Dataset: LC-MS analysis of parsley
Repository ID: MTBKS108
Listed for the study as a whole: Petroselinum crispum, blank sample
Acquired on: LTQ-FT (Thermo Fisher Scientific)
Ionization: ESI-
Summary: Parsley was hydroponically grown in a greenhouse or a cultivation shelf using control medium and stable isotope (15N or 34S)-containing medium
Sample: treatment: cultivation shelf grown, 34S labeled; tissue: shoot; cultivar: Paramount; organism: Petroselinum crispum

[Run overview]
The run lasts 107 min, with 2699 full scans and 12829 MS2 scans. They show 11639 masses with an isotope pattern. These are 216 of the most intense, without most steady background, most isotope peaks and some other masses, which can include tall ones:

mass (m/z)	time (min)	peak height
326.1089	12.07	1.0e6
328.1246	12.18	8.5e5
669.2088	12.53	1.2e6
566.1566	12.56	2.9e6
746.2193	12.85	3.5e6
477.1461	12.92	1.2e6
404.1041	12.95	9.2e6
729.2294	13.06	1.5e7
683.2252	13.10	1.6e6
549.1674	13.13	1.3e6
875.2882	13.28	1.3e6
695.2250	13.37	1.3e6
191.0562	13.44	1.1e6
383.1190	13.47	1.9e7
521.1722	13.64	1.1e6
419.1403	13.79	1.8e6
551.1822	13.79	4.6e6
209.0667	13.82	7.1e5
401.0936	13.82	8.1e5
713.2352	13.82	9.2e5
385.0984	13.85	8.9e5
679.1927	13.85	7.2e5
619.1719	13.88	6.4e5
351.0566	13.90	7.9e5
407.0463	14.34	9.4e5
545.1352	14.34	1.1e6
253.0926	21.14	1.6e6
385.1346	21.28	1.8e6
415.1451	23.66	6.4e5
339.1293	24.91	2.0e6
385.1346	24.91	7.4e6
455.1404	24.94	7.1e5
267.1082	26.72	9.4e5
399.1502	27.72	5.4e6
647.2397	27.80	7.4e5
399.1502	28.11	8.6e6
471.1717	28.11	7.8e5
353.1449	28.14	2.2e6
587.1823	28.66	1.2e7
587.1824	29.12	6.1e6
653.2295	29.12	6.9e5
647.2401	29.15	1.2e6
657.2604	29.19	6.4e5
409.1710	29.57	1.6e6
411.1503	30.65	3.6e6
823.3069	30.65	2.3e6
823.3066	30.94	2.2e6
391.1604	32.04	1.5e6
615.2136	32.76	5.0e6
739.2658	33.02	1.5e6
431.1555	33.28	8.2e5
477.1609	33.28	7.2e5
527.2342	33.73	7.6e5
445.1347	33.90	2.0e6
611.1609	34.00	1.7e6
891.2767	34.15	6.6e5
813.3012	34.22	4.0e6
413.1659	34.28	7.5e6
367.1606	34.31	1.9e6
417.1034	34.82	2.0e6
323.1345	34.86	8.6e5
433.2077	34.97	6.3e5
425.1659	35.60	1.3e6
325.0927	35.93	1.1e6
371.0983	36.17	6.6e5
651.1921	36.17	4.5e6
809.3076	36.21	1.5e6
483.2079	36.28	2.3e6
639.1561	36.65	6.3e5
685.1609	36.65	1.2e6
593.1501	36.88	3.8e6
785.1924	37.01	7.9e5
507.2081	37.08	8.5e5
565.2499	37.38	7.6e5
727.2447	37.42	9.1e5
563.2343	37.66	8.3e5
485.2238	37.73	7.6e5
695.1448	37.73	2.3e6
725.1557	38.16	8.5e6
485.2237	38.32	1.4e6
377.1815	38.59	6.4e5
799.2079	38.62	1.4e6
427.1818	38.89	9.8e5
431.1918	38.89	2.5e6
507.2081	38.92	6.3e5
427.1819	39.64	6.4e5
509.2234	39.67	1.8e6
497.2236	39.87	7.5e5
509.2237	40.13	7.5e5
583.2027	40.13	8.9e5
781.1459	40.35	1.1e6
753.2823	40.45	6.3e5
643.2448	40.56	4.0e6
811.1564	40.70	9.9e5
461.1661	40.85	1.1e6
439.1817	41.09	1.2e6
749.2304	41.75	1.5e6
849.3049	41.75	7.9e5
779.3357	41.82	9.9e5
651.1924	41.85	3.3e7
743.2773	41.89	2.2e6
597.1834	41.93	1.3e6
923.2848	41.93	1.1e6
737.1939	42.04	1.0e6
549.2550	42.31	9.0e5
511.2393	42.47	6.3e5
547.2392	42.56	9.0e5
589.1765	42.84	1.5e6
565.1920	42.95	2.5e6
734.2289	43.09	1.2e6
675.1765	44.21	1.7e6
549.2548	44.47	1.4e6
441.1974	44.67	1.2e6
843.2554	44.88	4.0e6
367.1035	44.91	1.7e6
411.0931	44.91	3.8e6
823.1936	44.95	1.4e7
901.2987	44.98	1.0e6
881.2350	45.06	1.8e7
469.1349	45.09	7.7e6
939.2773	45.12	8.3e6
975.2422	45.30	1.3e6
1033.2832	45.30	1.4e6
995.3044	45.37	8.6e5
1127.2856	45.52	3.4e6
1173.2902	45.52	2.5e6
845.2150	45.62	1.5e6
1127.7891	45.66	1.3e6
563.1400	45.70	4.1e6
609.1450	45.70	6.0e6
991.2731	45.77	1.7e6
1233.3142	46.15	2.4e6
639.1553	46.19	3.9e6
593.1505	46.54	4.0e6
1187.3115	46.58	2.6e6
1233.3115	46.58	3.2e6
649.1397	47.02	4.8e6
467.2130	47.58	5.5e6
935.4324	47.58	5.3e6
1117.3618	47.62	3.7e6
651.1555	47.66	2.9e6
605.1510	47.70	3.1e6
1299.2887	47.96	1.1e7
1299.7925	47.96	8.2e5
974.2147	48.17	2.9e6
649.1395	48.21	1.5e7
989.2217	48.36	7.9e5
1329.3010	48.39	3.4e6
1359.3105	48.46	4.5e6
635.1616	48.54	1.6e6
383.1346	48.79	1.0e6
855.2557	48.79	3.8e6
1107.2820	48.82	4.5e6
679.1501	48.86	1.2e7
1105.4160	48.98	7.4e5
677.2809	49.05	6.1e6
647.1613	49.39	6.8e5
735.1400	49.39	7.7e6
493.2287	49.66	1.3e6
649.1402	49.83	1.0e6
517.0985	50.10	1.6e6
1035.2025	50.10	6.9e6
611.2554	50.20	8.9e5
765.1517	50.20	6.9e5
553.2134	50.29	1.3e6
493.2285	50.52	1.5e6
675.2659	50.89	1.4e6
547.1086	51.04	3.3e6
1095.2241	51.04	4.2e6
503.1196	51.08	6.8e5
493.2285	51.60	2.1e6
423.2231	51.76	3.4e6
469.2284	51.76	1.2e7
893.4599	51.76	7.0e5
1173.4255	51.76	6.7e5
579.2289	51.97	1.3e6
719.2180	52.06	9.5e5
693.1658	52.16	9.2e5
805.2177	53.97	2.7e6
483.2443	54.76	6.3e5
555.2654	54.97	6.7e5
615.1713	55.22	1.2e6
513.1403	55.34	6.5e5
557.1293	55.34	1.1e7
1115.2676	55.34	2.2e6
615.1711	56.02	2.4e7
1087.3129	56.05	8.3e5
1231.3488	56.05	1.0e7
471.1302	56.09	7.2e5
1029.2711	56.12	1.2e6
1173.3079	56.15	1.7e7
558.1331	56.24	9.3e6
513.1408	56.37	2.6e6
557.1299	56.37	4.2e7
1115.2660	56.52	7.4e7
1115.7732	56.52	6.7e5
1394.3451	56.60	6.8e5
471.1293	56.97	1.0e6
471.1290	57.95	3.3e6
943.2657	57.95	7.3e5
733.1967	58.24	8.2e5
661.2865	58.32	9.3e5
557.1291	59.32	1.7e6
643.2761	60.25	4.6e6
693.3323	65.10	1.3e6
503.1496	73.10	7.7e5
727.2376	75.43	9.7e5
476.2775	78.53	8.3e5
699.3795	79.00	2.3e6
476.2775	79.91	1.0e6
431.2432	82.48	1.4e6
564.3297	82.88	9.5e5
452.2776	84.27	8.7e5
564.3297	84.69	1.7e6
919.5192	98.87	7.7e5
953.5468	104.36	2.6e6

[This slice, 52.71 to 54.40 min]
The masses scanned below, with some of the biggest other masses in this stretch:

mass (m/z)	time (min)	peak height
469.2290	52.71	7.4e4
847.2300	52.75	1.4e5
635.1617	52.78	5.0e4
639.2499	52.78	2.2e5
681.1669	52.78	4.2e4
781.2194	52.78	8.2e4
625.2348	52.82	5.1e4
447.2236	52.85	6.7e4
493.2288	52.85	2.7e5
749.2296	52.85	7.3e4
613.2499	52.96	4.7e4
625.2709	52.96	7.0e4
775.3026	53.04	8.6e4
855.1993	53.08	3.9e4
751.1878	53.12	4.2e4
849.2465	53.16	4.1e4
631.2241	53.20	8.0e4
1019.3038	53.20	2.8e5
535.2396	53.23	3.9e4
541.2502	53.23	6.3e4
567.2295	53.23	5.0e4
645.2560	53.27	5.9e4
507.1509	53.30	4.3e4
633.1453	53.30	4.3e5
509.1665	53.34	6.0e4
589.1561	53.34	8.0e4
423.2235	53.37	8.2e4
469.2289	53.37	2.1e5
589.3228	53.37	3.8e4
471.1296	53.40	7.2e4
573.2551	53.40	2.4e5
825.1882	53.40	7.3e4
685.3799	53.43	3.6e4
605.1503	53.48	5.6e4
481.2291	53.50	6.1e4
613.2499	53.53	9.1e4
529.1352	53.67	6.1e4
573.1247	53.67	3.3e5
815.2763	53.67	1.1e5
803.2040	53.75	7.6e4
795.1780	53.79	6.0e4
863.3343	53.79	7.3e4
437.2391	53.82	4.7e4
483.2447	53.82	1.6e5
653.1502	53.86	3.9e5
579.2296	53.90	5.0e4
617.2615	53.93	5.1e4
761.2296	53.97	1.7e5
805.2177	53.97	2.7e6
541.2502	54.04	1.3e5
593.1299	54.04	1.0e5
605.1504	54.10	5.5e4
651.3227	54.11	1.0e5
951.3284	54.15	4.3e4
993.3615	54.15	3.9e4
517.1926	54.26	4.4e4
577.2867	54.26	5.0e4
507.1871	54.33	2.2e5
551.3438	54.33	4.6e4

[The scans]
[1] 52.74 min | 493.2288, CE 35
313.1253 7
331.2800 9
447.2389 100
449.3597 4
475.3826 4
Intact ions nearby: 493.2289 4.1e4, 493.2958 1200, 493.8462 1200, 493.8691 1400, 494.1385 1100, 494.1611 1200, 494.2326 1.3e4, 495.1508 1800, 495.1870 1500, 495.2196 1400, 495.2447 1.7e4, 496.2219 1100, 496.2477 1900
Tentative composition C22H37O12-. A better scan would help confirm this. Some main peaks are unassigned, so the spectrum may be mixed.

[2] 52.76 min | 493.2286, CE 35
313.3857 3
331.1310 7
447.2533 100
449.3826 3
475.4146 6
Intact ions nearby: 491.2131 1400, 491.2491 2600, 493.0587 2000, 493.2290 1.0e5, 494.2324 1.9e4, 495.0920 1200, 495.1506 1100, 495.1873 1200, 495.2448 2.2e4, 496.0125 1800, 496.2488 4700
Tentative composition C22H37O12-. A better scan would help confirm this. Some main peaks are unassigned, so the spectrum may be mixed.

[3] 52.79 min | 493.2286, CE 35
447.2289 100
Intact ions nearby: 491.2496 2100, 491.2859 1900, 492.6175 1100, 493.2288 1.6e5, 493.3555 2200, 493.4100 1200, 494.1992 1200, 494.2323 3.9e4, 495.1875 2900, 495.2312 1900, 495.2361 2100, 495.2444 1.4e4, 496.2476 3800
Tentative composition C22H37O12-.

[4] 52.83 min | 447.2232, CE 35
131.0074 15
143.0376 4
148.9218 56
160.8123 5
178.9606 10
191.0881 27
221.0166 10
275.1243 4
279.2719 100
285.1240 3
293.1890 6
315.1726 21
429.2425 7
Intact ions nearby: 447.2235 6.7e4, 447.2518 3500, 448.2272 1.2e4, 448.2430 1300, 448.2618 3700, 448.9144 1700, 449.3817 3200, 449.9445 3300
Ion formula C21H35O10-; adduct and structure open. A better scan would help confirm this.

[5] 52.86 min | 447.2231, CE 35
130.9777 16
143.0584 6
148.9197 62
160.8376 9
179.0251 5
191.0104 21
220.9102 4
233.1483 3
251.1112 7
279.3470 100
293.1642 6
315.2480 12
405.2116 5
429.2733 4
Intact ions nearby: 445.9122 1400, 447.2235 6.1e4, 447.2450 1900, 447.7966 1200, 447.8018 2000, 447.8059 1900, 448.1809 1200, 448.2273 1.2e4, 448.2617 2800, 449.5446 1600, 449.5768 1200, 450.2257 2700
Ion formula C21H35O10-; adduct and structure open. A better scan would help confirm this. Some main peaks are unassigned, so the spectrum may be mixed.

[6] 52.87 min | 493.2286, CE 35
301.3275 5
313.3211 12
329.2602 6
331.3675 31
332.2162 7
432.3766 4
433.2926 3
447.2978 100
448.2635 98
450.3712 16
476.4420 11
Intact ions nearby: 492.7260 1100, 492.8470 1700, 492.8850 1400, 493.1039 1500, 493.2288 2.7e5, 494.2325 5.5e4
Tentative composition C22H37O12-. A better scan would help confirm this. Some main peaks are unassigned, so the spectrum may be mixed.

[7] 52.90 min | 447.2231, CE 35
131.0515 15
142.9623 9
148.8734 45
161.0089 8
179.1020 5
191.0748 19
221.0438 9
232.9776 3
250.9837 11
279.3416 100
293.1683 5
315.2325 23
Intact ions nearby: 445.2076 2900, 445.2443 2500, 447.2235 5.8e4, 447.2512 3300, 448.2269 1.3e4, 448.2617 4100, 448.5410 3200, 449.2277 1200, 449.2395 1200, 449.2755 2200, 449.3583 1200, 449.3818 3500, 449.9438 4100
Ion formula C21H35O10-; adduct and structure open. A better scan would help confirm this. Some main peaks are unassigned, so the spectrum may be mixed.

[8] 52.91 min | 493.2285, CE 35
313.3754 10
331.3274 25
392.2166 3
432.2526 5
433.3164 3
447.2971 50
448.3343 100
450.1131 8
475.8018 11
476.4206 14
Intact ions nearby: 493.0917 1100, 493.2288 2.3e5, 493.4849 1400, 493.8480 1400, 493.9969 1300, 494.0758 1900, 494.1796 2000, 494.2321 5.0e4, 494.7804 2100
Tentative composition C22H37O12-. A better scan would help confirm this. Some main peaks are unassigned, so the spectrum may be mixed.

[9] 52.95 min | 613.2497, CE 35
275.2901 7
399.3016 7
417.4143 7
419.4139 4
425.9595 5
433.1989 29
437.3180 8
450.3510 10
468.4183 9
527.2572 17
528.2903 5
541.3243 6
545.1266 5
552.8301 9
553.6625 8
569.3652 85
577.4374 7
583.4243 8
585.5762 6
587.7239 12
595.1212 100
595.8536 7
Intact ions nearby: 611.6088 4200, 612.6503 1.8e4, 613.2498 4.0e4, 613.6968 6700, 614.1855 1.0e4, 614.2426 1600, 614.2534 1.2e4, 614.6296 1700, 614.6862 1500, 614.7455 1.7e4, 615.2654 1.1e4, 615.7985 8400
Tentative composition C29H41O14-. Some main peaks are unassigned, so the spectrum may be mixed.

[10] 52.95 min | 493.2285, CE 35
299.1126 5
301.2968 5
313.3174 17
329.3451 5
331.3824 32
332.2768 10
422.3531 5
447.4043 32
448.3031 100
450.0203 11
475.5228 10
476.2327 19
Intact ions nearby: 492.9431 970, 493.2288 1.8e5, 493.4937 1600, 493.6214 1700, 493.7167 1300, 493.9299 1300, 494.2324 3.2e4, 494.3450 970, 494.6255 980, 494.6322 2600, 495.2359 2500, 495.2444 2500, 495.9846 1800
Tentative composition C22H37O12-. A better scan would help confirm this. Some main peaks are unassigned, so the spectrum may be mixed.

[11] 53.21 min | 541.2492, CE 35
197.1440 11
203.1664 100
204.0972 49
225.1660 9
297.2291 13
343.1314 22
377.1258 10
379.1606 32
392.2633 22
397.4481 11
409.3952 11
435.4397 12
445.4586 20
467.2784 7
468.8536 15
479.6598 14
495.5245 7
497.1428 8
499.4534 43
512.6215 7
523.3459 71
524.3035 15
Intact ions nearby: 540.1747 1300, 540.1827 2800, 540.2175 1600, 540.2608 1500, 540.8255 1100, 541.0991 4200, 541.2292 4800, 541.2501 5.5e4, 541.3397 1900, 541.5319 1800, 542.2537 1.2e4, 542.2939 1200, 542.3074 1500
Tentative composition C23H41O14-. Some main peaks are unassigned, so the spectrum may be mixed.

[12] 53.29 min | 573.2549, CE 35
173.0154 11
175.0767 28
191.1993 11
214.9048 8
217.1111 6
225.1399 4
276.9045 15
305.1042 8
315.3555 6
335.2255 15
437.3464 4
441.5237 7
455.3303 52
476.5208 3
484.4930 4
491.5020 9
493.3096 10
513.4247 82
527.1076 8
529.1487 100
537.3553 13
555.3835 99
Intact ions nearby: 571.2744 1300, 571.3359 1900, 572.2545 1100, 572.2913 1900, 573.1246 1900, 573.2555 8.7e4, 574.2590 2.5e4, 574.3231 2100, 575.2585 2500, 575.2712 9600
Tentative composition C27H41O13-. Some main peaks are unassigned, so the spectrum may be mixed.

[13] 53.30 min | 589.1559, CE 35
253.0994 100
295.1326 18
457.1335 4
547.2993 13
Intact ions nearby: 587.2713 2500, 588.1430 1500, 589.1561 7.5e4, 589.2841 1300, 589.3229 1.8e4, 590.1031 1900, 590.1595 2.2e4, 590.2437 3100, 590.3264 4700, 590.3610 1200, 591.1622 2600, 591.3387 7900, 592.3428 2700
Tentative composition C28H29O14-. A better scan would help confirm this. Some main peaks are unassigned, so the spectrum may be mixed.

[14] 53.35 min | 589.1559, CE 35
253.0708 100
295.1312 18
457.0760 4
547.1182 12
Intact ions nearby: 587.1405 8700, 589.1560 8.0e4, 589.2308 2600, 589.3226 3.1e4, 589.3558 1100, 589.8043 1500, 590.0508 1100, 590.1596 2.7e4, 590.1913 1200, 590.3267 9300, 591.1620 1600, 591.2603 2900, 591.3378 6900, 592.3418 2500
Tentative composition C28H29O14-. A better scan would help confirm this. Estimated probability 0.78.
Fragment ions: 457.0760 C22H17O11-; 253.0708 C12H13O6-

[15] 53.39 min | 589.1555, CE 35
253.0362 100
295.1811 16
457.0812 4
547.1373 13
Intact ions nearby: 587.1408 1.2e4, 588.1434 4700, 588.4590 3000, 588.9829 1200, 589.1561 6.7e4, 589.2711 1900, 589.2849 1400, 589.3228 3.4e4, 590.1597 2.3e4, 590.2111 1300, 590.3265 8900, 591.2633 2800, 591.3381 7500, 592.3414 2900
Tentative composition C28H29O14-. Estimated probability 0.80.
Fragment ions: 253.0362 C11H9O7-

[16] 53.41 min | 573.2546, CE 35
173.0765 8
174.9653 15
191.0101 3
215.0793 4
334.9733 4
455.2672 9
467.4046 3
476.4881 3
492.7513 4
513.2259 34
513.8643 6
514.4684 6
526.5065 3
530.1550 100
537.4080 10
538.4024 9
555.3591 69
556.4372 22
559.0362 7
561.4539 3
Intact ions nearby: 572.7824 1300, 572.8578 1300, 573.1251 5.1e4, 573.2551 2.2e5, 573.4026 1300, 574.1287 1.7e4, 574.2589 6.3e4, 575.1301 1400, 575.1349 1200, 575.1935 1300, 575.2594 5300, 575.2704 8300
Tentative composition C27H41O13-. Some main peaks are unassigned, so the spectrum may be mixed.

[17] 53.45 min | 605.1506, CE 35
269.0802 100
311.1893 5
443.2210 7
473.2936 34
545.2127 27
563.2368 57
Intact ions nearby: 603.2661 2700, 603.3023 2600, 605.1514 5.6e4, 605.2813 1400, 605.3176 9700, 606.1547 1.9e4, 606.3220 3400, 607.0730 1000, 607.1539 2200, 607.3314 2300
Tentative composition C28H29O15-. A better scan would help confirm this. Some main peaks are unassigned, so the spectrum may be mixed.

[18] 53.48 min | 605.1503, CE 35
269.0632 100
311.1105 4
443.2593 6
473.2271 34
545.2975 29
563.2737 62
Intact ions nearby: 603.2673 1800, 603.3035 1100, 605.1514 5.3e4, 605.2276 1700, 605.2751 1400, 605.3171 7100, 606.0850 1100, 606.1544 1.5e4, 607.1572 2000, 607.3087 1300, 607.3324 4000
Tentative composition C28H29O15-. A better scan would help confirm this. Some main peaks are unassigned, so the spectrum may be mixed.

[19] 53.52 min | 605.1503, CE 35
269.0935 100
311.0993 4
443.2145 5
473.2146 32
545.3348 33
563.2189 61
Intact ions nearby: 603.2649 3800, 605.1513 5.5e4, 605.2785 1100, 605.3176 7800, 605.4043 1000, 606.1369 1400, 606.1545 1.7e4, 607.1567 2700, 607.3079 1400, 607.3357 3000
Tentative composition C26H30NaO15-. Another ion of the same compound would help confirm this. Some main peaks are unassigned, so the spectrum may be mixed.

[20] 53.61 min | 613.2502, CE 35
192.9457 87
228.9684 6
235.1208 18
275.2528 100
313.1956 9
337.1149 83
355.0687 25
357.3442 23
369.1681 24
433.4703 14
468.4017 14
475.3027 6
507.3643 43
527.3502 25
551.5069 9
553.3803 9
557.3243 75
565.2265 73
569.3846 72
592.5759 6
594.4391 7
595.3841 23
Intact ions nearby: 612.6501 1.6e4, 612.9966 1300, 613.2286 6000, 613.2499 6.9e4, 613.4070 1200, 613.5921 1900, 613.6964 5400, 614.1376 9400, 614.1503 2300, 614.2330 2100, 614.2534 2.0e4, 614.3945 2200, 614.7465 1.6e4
Tentative composition C29H41O14-. Some main peaks are unassigned, so the spectrum may be mixed.

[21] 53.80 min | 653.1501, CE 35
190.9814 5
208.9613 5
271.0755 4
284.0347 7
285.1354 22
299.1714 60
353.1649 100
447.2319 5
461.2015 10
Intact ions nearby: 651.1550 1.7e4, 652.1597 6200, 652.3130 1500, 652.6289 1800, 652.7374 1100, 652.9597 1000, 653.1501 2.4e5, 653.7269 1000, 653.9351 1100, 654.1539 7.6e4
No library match. No formula scored well.

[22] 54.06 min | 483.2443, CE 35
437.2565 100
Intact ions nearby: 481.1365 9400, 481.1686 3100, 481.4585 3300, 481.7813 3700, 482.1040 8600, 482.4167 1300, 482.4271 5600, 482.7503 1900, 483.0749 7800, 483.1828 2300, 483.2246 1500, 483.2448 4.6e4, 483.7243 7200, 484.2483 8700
Tentative composition C21H39O12-. Another ion of the same compound would help confirm this. Some main peaks are unassigned, so the spectrum may be mixed.

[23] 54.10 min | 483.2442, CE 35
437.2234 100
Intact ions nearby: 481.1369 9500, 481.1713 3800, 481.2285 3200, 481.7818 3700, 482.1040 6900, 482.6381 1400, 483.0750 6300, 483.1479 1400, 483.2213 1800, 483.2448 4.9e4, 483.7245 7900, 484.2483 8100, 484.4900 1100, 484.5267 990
Tentative composition C21H39O12-. Another ion of the same compound would help confirm this. Some main peaks are unassigned, so the spectrum may be mixed.

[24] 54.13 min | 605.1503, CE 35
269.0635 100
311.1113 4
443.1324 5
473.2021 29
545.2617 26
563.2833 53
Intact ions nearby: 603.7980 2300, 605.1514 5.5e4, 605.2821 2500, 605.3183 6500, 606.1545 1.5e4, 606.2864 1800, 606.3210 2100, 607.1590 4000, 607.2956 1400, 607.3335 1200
Ion formula C28H29O15-; adduct and structure open. A better scan would help confirm this. Some main peaks are unassigned, so the spectrum may be mixed.

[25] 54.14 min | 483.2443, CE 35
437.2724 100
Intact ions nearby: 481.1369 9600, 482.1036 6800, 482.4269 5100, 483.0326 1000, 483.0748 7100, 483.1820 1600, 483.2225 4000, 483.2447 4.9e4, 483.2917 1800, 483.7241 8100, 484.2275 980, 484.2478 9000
Tentative composition C21H39O12-. Another ion of the same compound would help confirm this. Some main peaks are unassigned, so the spectrum may be mixed.

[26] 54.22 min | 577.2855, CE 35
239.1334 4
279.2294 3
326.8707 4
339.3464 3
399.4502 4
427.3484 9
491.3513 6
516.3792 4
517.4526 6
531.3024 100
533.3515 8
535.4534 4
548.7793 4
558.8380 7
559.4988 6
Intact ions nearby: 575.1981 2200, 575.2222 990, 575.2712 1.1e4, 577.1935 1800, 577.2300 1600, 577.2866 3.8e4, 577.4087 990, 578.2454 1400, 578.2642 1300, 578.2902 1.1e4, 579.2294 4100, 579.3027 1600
Tentative composition C27H45O13-. A better scan would help confirm this. Some main peaks are unassigned, so the spectrum may be mixed.

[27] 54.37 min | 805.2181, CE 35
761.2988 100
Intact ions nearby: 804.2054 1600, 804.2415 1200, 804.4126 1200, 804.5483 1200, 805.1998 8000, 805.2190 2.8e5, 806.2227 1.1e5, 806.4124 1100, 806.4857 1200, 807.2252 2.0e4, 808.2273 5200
Tentative composition C37H41O20-. A better scan would help confirm this. Some main peaks are unassigned, so the spectrum may be mixed.

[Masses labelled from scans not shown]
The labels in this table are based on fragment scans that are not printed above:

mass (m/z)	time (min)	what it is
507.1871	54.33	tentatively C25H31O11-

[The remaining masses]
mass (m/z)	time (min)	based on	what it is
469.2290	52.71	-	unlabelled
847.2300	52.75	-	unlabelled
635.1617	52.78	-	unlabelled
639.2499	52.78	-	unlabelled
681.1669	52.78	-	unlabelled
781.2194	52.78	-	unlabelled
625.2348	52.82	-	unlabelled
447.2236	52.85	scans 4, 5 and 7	probably C21H35O10-
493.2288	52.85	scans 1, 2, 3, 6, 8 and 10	tentatively C22H37O12- (the spectrum may be mixed)
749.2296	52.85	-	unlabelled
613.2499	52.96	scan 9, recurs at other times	tentatively C29H41O14- (the spectrum may be mixed) (perhaps background, or a peak's tail)
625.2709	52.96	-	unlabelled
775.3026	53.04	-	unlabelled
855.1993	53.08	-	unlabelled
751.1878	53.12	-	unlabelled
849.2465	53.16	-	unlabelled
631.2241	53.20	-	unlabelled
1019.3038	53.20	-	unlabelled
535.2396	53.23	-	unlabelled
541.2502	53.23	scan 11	tentatively C23H41O14- (the spectrum may be mixed)
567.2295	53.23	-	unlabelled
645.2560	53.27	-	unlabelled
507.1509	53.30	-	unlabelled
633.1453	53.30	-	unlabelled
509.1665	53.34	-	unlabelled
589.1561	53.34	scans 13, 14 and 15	tentatively C28H29O14- (the spectrum may be mixed)
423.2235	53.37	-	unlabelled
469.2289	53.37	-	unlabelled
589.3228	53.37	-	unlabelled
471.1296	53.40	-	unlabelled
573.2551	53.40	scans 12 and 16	tentatively C27H41O13- (the spectrum may be mixed)
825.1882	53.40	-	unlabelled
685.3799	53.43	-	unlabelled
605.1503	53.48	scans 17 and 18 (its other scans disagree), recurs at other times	tentatively C28H29O15- (the spectrum may be mixed) (perhaps background, or a peak's tail)
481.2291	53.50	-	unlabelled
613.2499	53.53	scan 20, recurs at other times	tentatively C29H41O14- (the spectrum may be mixed) (perhaps background, or a peak's tail)
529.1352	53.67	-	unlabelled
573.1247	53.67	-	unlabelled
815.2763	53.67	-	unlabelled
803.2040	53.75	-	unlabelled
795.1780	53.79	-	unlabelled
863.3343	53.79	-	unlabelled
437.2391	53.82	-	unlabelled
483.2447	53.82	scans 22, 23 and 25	tentatively C21H39O12- (the spectrum may be mixed)
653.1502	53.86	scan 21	unlabelled
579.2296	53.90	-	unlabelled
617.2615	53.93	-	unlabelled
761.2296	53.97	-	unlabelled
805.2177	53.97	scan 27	tentatively C37H41O20- (the spectrum may be mixed)
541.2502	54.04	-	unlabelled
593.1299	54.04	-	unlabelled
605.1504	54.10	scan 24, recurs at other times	probably C28H29O15- (the spectrum may be mixed) (perhaps background, or a peak's tail)
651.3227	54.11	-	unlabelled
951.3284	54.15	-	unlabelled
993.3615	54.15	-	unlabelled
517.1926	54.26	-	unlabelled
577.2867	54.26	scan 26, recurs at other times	tentatively C27H45O13- (the spectrum may be mixed) (perhaps background, or a peak's tail)
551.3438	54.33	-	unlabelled